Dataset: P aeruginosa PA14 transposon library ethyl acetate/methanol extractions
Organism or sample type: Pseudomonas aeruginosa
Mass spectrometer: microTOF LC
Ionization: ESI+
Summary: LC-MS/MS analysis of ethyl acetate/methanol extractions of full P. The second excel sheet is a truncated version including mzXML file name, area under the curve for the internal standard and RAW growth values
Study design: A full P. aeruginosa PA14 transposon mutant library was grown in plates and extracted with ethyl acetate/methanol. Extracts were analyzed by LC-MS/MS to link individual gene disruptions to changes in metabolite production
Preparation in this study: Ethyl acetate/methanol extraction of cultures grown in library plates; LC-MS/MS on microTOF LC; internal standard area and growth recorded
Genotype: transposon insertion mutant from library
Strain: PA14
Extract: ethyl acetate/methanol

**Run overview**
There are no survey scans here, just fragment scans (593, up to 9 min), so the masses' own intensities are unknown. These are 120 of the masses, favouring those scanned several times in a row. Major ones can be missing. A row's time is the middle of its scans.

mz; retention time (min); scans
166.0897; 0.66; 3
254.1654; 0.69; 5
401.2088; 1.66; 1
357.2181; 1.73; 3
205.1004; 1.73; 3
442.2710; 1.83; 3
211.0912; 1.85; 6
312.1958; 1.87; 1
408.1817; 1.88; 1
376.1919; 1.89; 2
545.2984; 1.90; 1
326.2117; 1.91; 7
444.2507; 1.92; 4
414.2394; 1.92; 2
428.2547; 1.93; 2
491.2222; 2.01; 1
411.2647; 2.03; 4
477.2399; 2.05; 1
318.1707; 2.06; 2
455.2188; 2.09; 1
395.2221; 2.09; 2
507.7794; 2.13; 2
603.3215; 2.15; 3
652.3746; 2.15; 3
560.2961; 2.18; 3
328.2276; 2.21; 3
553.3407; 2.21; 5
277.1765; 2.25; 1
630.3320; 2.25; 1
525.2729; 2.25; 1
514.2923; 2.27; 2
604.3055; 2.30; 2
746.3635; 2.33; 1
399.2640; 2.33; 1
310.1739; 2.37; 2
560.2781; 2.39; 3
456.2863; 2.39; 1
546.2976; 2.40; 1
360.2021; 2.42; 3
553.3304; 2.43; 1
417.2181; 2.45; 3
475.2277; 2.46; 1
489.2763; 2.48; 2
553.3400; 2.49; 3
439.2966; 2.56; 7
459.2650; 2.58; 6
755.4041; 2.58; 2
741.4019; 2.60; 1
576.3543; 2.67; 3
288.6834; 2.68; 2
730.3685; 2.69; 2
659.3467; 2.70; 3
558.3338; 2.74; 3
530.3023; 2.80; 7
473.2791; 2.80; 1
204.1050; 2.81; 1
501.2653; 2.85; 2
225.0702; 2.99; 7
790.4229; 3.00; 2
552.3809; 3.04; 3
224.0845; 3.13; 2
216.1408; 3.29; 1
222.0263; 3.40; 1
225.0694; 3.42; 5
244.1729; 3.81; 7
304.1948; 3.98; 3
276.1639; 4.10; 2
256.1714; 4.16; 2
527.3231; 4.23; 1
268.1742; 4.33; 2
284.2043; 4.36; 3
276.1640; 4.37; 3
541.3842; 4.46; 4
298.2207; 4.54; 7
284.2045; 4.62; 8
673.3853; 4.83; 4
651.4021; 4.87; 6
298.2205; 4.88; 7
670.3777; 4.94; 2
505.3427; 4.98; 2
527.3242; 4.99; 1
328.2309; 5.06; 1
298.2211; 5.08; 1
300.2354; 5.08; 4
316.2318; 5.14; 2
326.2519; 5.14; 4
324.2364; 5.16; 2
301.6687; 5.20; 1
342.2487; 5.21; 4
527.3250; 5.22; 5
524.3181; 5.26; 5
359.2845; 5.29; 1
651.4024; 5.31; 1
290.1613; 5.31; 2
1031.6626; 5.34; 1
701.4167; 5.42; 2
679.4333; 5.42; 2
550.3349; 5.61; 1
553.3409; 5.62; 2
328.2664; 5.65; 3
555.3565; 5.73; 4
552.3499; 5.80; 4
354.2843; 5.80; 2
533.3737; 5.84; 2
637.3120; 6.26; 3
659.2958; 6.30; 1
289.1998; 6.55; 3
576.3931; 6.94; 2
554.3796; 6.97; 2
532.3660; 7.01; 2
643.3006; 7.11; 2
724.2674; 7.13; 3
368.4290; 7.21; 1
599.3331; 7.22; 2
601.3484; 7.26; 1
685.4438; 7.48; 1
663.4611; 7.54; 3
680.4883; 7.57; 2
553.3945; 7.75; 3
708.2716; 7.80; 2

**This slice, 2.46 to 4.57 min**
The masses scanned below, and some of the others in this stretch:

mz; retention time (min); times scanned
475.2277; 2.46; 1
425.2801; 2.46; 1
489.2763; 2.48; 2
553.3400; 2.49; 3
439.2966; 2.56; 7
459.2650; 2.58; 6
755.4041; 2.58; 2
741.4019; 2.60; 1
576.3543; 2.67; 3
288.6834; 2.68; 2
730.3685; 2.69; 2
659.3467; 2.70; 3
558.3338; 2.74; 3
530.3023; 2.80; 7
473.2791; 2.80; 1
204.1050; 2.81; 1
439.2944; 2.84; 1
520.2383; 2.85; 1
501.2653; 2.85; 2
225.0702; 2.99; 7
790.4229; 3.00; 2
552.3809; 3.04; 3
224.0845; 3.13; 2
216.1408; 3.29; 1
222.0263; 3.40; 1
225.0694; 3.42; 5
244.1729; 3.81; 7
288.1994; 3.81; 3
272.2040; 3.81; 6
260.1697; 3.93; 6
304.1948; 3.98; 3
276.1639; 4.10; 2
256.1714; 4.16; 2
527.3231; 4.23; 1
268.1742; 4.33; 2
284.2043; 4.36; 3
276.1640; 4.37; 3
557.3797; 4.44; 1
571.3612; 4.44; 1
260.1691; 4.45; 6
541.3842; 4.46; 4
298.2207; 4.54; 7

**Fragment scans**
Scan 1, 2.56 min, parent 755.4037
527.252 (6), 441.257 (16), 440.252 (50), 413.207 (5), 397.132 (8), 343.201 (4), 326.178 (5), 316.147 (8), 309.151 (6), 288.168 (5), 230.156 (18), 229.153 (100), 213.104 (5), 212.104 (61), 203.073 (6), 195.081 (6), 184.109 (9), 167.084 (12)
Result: C33H55N8O12+; most likely C33H54N8O12 as [M+H]+. No structure assigned.
Assigned peaks:
195.081: C14H11O+
184.109: C8H14N3O2+
167.084: C13H11+

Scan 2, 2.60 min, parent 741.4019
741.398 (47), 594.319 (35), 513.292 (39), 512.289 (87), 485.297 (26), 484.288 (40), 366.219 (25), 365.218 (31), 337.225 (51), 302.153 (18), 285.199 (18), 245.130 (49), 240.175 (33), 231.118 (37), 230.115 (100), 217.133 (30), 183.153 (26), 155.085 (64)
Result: [M+H]+ of C36H52N8O9; a weak lead is CCC(C)C(NC(=O)C1CCCN1C(=O)CNC(=O)C1CCCN1C(=O)C(N)Cc1ccccc1)C(=O)N1CCCC1C(=O)NC(CC(N)=O)C(=O)O or something close to it.
Assigned peaks:
741.398: C36H53N8O9+ precursor
217.133: C13H17N2O+
155.085: C12H11+

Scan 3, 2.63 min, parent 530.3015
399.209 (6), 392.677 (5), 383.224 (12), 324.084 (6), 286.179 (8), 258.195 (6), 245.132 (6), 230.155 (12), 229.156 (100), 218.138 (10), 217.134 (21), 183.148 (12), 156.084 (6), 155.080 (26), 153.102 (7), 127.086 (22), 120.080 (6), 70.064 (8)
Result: [M+H]+ of C27H39N5O6; a weak lead is CCC(C)C(NC(=O)C1CCCN1C(=O)CNC(=O)C1CCCN1C(=O)C(N)Cc1ccccc1)C(=O)O or something close to it. Likely class: Polypeptides.
Assigned peaks:
399.209: C26H27N2O2+
245.132: C19H17+
230.155: C15H20NO+
217.134: C13H17N2O+
183.148: C10H19N2O+
153.102: C8H13N2O+
127.086: C6H11N2O+
120.080: C8H10N+
70.064: C4H8N+
Structure candidates for C27H39N5O6 [M+H]+, most likely first:
0.36 CCC(C)C(NC(=O)C1CCCN1C(=O)CNC(=O)C1CCCN1C(=O)C(N)Cc1ccccc1)C(=O)O
0.08 CC(C)CC(NC(=O)C1CCCN1C(=O)CNC(=O)C1CCCN1C(=O)C(N)Cc1ccccc1)C(=O)O (in silico)
0.04 CCC(C)C(NC(=O)C1CCCN1C(=O)C(Cc1ccccc1)NC(=O)C1CCCN1C(=O)CN)C(=O)O
0.52 other

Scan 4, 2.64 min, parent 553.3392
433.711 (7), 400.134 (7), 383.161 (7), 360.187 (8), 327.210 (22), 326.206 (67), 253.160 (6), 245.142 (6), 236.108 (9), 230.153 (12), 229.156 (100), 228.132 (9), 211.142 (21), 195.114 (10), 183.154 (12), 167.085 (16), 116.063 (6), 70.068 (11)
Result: [M+H]+ of C26H44N6O7; a weak lead is CCC(C)C(NC(=O)C(N)CC(N)=O)C(=O)N1CCCC1C(=O)N1CCCC1C(=O)NC(CC(C)C)C(=O)O or something close to it. Likely class: Polypeptides. A better scan would help confirm this.
Assigned peaks:
245.142: C13H17N4O+
236.108: C16H14NO+
230.153: C15H20NO+
229.156: C11H21N2O3+
195.114: C10H15N2O2+
167.085: C13H11+
Structure candidates for C26H44N6O7 [M+H]+, most likely first:
0.28 CCC(C)C(NC(=O)C(N)CC(N)=O)C(=O)N1CCCC1C(=O)N1CCCC1C(=O)NC(CC(C)C)C(=O)O
0.08 CCC(C)C(NC(=O)C1CCCN1C(=O)C1CCCN1C(=O)C(NC(=O)C(N)CC(N)=O)C(C)CC)C(=O)O (in silico)
0.64 other

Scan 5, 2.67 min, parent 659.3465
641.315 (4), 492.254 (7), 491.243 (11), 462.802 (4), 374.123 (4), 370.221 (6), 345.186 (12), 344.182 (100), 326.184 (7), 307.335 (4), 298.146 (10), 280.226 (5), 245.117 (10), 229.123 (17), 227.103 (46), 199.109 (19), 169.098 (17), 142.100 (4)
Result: C32H47N6O9+; most likely C32H46N6O9 as [M+H]+. No structure assigned. Likely class: Carboxylic acids and derivatives. A better scan would help confirm this.
Assigned peaks:
298.146: C18H20NO3+
199.109: C9H15N2O3+
169.098: C8H13N2O2+
Structure candidates for C32H46N6O9 [M+H]+, most likely first:
0.20 CC(N)C(=O)N1CCCC1C(=O)NC(Cc1ccccc1)C(=O)N1CCCC1C(=O)NC(CCC(=O)O)C(=O)NC(C(=O)O)C(C)C (in silico)
0.80 other

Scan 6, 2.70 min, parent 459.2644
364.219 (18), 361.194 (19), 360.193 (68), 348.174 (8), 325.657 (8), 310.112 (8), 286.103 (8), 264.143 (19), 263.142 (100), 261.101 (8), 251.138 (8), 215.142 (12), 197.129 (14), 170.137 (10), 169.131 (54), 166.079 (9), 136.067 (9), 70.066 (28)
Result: Ion formula probably C24H35N4O5+. A better scan would help confirm this.
Assigned peaks:
364.219: C19H30N3O4+ (loss of C5H5NO)
360.193: C19H26N3O4+ (loss of C5H9NO)
348.174: C21H22N3O2+
261.101: C12H13N4O3+
215.142: C15H19O+
197.129: C10H17N2O2+
70.066: C4H8N+
Structure candidates for C24H34N4O5 [M+H]+, most likely first:
0.07 CC(C)C(N)C(=O)N1CCCC1C(=O)N1CCCC1C(=O)NC(Cc1ccccc1)C(=O)O (in silico)
0.03 CC(C)C(NC(=O)C1CCCN1)C(=O)N1CCCC1C(=O)NC(Cc1ccccc1)C(=O)O (in silico)
0.90 other

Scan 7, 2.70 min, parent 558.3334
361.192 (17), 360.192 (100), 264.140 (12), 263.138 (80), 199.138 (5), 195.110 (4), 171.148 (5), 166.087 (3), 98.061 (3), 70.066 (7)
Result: [M+H]+ of C29H43N5O6; probably CC(C)C(N)C(=O)NC(C(=O)N1CCCC1C(=O)N1CCCC1C(=O)NC(Cc1ccccc1)C(=O)O)C(C)C or a near isomer. Likely class: Polypeptides.
Assigned peaks:
263.138: C14H19N2O3+
195.110: C5H15N4O4+
171.148: C9H19N2O+
70.066: C4H8N+

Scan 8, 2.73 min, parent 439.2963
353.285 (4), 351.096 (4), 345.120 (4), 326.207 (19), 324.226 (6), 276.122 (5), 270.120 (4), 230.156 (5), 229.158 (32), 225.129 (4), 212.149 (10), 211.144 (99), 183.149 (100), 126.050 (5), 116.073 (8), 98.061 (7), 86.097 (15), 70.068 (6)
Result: C22H39N4O5+; most likely C22H38N4O5 as [M+H]+. No structure assigned. A better scan would help confirm this.
Assigned peaks:
326.207: C16H28N3O4+
324.226: C17H30N3O3+
230.156: C15H20NO+
229.158: C16H21O+
211.144: C11H19N2O2+
183.149: C10H19N2O+
98.061: C5H8NO+
86.097: C5H12N+
Structure candidates for C22H38N4O5 [M+H]+, most likely first:
0.06 CCC(C)C(N)C(=O)N1CCCC1C(=O)NC(CC(C)C)C(=O)N1CCCC1C(=O)O (in silico)
0.05 CC(C)CC(N)C(=O)N1CCCC1C(=O)NC(CC(C)C)C(=O)N1CCCC1C(=O)O (in silico)
0.03 CCC(C)C(NC(=O)C1CCCN1C(=O)C(N)CC(C)C)C(=O)N1CCCC1C(=O)O (in silico)
0.86 other

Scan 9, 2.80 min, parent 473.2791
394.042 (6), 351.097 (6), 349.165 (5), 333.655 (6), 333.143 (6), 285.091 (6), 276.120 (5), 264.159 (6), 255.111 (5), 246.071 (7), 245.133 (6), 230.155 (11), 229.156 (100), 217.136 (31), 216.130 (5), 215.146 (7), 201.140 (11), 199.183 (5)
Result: C25H37N4O5+; most likely C25H36N4O5 as [M+H]+. No structure assigned. Likely class: Polypeptides. A better scan would help confirm this.
Assigned peaks:
333.143: C17H21N2O5+
276.120: C15H18NO4+
264.159: C15H22NO3+
245.133: C19H17+
230.155: C15H20NO+
217.136: C13H17N2O+
215.146: C15H19O+
201.140: C13H17N2+
199.183: C11H23N2O+
Structure candidates for C25H36N4O5 [M+H]+, most likely first:
0.15 CCC(C)C(NC(=O)C1CCCN1C(=O)C(Cc1ccccc1)NC(=O)C1CCCN1)C(=O)O (in silico)
0.03 CC(C)CC(NC(=O)C1CCCN1C(=O)C(Cc1ccccc1)NC(=O)C1CCCN1)C(=O)O (in silico)
0.82 other

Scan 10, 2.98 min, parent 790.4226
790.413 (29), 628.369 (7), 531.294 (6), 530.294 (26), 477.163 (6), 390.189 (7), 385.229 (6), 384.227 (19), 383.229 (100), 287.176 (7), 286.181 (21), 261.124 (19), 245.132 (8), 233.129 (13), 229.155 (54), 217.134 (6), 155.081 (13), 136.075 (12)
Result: C41H56N7O9+; most likely C41H55N7O9 as [M+H]+. No structure assigned. A better scan would help confirm this.
Assigned peaks:
790.413: C41H56N7O9+ precursor
287.176: C17H23N2O2+
245.132: C19H17+
233.129: C13H17N2O2+
229.155: C11H21N2O3+
217.134: C13H17N2O+
155.081: C7H11N2O2+
136.075: C8H10NO+
Structure candidates for C41H55N7O9 [M+H]+, most likely first:
0.49 CCC(C)C(NC(=O)C1CCCN1C(=O)CNC(=O)C1CCCN1C(=O)C(Cc1ccccc1)NC(=O)C1CCCN1C(=O)C(N)Cc1ccc(O)cc1)C(=O)O
0.51 other

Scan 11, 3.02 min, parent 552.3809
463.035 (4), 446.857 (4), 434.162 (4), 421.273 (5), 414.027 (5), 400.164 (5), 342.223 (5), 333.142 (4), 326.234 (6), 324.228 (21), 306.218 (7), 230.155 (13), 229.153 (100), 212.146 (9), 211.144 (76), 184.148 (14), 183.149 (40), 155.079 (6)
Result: C28H50N5O6+; most likely C28H49N5O6 as [M+H]+. No structure assigned.
Assigned peaks:
342.223: C18H32NO5+
324.228: C17H30N3O3+
306.218: C17H28N3O2+
229.153: C11H21N2O3+
211.144: C11H19N2O2+
183.149: C10H19N2O+
Structure candidates for C28H49N5O6 [M+H]+, most likely first:
0.15 CC(C)CC(N)C(=O)N1CCCC1C(=O)NC(CC(C)C)C(=O)N1CCCC1C(=O)NC(CC(C)C)C(=O)O
0.03 CCC(C)C(N)C(=O)N1CCCC1C(=O)NC(C(=O)N1CCCC1C(=O)NC(C(=O)O)C(C)CC)C(C)CC (in silico)
0.82 other

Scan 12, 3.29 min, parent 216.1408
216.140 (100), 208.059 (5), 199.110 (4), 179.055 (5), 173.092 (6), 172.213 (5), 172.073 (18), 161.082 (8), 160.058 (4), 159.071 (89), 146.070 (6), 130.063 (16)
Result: Ion formula probably C14H18NO+. A better scan would help confirm this. Some main peaks are unassigned, so the spectrum may be mixed.

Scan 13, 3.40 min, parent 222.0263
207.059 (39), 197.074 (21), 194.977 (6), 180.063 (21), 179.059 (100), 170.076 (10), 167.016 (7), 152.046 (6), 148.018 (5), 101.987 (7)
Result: Probably not a sample metabolite as such: calcium adduct ion, CaC9H12NOS+. A better scan would help confirm this.

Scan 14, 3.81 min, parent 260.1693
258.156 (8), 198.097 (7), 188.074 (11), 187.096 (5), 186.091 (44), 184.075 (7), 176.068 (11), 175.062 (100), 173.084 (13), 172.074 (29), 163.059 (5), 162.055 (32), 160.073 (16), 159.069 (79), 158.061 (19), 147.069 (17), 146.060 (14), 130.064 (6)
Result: Probably not a sample metabolite as such: calcium adduct ion, CaC15H26N+.

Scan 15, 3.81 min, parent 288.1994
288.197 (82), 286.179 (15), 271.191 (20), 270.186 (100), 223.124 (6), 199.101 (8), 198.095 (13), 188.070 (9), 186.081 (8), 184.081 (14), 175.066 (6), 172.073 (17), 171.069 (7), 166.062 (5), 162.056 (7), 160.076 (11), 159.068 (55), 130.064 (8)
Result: Ion formula probably C18H26NO2+. A better scan would help confirm this.
Assigned peaks:
288.197: C18H26NO2+ precursor
270.186: C18H24NO+ (loss of H2O)
188.070: C11H10NO2+
162.056: C9H8NO2+
160.076: C10H10NO+
130.064: C9H8N+

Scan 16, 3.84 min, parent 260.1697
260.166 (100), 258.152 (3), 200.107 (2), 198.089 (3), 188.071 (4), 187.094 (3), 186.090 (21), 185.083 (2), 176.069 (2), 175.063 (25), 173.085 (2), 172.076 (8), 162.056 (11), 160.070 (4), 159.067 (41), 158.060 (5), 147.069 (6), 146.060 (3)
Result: Probably not a sample metabolite as such: calcium adduct ion, CaC15H26N+.

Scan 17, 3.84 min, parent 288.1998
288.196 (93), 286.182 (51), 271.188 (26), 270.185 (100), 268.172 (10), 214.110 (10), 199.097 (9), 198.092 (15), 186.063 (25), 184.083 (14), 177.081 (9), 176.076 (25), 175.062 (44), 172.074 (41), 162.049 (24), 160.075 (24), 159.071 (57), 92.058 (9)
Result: Ion formula probably C18H26NO2+. A better scan would help confirm this.

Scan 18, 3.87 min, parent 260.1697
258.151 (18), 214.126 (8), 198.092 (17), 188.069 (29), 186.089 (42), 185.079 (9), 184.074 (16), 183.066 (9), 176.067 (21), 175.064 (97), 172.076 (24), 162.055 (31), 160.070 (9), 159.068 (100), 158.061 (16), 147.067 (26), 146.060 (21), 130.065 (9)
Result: Probably not a sample metabolite as such: calcium adduct ion, CaC15H26N+.

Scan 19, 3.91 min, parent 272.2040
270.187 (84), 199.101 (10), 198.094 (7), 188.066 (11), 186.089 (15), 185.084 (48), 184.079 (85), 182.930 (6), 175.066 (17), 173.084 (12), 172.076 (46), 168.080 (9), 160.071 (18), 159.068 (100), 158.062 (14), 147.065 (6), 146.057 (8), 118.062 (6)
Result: Ion formula probably C18H26NO+. A better scan would help confirm this.

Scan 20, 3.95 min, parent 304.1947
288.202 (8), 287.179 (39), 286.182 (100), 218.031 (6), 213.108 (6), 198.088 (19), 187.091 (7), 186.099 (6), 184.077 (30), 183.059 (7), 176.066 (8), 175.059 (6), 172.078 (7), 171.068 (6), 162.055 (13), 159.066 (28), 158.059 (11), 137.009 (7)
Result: Ion formula probably C18H26NO3+. A better scan would help confirm this.
Assigned peaks:
286.182: C18H24NO2+ (loss of H2O)
162.055: C9H8NO2+
158.059: C10H8NO+

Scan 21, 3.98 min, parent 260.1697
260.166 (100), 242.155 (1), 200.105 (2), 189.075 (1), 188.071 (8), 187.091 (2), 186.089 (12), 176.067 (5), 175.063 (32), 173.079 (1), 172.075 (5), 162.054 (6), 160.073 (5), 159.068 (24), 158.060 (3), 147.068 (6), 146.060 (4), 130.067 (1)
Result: Probably not a sample metabolite as such: calcium adduct ion, CaC15H26N+.

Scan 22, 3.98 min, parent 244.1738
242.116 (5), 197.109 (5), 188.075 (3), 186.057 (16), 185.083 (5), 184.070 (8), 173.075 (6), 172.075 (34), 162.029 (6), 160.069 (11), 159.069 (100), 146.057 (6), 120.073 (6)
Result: C16H22NO+; most likely C16H21NO as [M+H]+. No structure assigned. Likely class: Quinolines and derivatives.
Assigned peaks:
172.075: C11H10NO+ (loss of C5H12)

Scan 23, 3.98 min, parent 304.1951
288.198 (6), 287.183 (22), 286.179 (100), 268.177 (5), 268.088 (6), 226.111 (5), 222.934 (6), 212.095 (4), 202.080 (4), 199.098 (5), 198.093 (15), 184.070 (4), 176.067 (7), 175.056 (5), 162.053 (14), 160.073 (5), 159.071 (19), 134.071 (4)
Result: Ion formula probably C18H26NO3+.
Assigned peaks:
286.179: C18H24NO2+ (loss of H2O)
162.053: C9H8NO2+

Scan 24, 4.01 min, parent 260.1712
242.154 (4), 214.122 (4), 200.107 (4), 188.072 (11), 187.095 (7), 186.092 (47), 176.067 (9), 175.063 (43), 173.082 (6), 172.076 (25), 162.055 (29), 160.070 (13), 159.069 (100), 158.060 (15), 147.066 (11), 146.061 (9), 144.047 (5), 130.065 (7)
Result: Probably not a sample metabolite as such: calcium adduct ion, CaC15H26N+.

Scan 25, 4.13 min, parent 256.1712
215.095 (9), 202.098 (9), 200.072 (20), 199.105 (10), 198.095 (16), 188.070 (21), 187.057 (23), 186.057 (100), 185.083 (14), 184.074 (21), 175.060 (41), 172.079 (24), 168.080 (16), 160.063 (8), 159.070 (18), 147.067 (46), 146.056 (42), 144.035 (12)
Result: Probably not a sample metabolite as such: calcium adduct ion, CaC11H26N3O+.

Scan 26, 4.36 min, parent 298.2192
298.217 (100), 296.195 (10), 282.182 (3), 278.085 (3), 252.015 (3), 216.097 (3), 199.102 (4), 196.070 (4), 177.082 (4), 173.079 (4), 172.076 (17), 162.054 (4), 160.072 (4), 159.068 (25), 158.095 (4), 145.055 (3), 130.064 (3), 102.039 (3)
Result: C20H28NO+; most likely C20H27NO as [M+H]+. No structure assigned.

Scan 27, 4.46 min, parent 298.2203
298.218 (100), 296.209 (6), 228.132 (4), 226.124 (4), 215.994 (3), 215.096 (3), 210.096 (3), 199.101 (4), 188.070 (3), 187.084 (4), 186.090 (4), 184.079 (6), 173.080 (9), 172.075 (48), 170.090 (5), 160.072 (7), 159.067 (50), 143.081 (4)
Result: Ion formula probably C20H28NO+. A better scan would help confirm this.
Assigned peaks:
298.218: C20H28NO+ precursor
226.124: C15H16NO+ (loss of C5H12)
186.090: C12H12NO+
172.075: C11H10NO+

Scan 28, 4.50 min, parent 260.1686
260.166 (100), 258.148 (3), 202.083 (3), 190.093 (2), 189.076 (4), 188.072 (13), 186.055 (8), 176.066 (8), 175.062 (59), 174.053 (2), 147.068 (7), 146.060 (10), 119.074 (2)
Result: C16H22NO2+; most likely C16H21NO2 as [M+H]+. No structure assigned.
Assigned peaks:
260.166: C16H22NO2+ precursor
188.072: C11H10NO2+ (loss of C5H12)
146.060: C9H8NO+
Structure candidates for C16H21NO2 [M+H]+, most likely first:
0.25 2-heptyl-3-hydroxy-4(1H)-Quinolone, CCCCCCCc1nc2ccccc2c(O)c1O
0.75 other

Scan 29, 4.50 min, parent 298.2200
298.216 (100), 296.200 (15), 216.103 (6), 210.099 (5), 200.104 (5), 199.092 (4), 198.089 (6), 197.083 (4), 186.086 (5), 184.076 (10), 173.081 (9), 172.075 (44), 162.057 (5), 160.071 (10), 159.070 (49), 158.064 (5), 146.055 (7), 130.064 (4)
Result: [M+H]+ of C20H27NO; a weak lead is CCCCCCCCC=CCc1cc(=O)c2ccccc2[nH]1 or something close to it. Likely class: Quinolines and derivatives.
Assigned peaks:
298.216: C20H28NO+ precursor
198.089: C13H12NO+
184.076: C12H10NO+
172.075: C11H10NO+
130.064: C9H8N+
Structure candidates for C20H27NO [M+H]+, most likely first:
0.50 CCCCCCCCC=CCc1cc(=O)c2ccccc2[nH]1
0.06 2-[(E)-dec-1-enyl]-1-methylquinolin-4-one, CCCCCCCCC=Cc1cc(=O)c2ccccc2n1C
0.04 2-octyl-1-prop-1-enylquinolin-4-one, CC=Cn1c(CCCCCCCC)cc(=O)c2ccccc21
0.40 other

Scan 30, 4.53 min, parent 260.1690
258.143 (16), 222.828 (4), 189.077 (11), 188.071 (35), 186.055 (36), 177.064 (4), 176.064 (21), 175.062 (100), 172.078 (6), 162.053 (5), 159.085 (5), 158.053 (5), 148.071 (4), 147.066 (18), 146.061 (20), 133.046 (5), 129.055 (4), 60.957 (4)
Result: C16H22NO2+; most likely C16H21NO2 as [M+H]+. No structure assigned.
Assigned peaks:
188.071: C11H10NO2+ (loss of C5H12)
162.053: C9H8NO2+ (loss of C7H14)
146.061: C9H8NO+
Structure candidates for C16H21NO2 [M+H]+, most likely first:
0.24 2-heptyl-3-hydroxy-4(1H)-Quinolone, CCCCCCCc1nc2ccccc2c(O)c1O
0.76 other

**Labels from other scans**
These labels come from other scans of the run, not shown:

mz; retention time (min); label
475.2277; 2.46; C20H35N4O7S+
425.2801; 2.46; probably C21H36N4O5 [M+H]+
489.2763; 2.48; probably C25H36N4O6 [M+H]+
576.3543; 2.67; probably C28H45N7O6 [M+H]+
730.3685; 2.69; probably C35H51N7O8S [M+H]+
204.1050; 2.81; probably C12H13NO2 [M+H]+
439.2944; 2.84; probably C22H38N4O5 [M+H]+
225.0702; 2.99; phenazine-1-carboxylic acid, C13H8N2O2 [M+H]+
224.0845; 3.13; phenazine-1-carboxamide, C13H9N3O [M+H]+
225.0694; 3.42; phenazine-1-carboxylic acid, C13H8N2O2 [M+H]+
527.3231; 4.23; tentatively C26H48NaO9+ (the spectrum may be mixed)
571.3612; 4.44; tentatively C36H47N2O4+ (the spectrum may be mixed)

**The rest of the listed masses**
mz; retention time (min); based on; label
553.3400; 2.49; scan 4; tentatively CCC(C)C(NC(=O)C(N)CC(N)=O)C(=O)N1CCCC1C(=O)N1CCCC1C(=O)NC(CC(C)C)C(=O)O or an isomer, C26H44N6O7 [M+H]+
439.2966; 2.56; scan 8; probably C22H38N4O5 [M+H]+
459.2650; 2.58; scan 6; tentatively C24H35N4O5+
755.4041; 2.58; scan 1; probably C33H54N8O12 [M+H]+
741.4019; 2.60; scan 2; tentatively CCC(C)C(NC(=O)C1CCCN1C(=O)CNC(=O)C1CCCN1C(=O)C(N)Cc1ccccc1)C(=O)N1CCCC1C(=O)NC(CC(N)=O)C(=O)O or an isomer, C36H52N8O9 [M+H]+
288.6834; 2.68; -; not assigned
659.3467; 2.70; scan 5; probably C32H46N6O9 [M+H]+
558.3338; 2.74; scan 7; likely CC(C)C(N)C(=O)NC(C(=O)N1CCCC1C(=O)N1CCCC1C(=O)NC(Cc1ccccc1)C(=O)O)C(C)C or an isomer, C29H43N5O6 [M+H]+
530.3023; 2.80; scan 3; tentatively CCC(C)C(NC(=O)C1CCCN1C(=O)CNC(=O)C1CCCN1C(=O)C(N)Cc1ccccc1)C(=O)O or an isomer, C27H39N5O6 [M+H]+
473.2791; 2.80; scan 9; probably C25H36N4O5 [M+H]+
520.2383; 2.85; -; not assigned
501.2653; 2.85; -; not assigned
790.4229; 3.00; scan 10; probably C41H55N7O9 [M+H]+
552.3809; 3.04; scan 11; probably C28H49N5O6 [M+H]+
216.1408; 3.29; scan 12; tentatively C14H18NO+ (the spectrum may be mixed)
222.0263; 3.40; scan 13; probably a calcium adduct ion
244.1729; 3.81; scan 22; probably C16H21NO [M+H]+
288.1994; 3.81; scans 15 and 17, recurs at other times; tentatively C18H26NO2+ (perhaps background, or a peak's tail)
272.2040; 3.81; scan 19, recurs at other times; tentatively C18H26NO+ (perhaps background, or a peak's tail)
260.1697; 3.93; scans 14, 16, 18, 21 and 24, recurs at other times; probably a calcium adduct ion (perhaps background, or a peak's tail)
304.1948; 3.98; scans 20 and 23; tentatively C18H26NO3+
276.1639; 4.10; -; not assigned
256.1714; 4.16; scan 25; probably a calcium adduct ion
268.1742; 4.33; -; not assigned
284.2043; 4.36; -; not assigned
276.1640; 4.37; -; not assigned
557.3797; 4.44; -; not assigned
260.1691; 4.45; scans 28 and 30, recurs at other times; probably C16H21NO2 [M+H]+ (perhaps background, or a peak's tail)
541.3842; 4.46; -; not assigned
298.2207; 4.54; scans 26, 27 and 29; tentatively CCCCCCCCC=CCc1cc(=O)c2ccccc2[nH]1 or an isomer, C20H27NO [M+H]+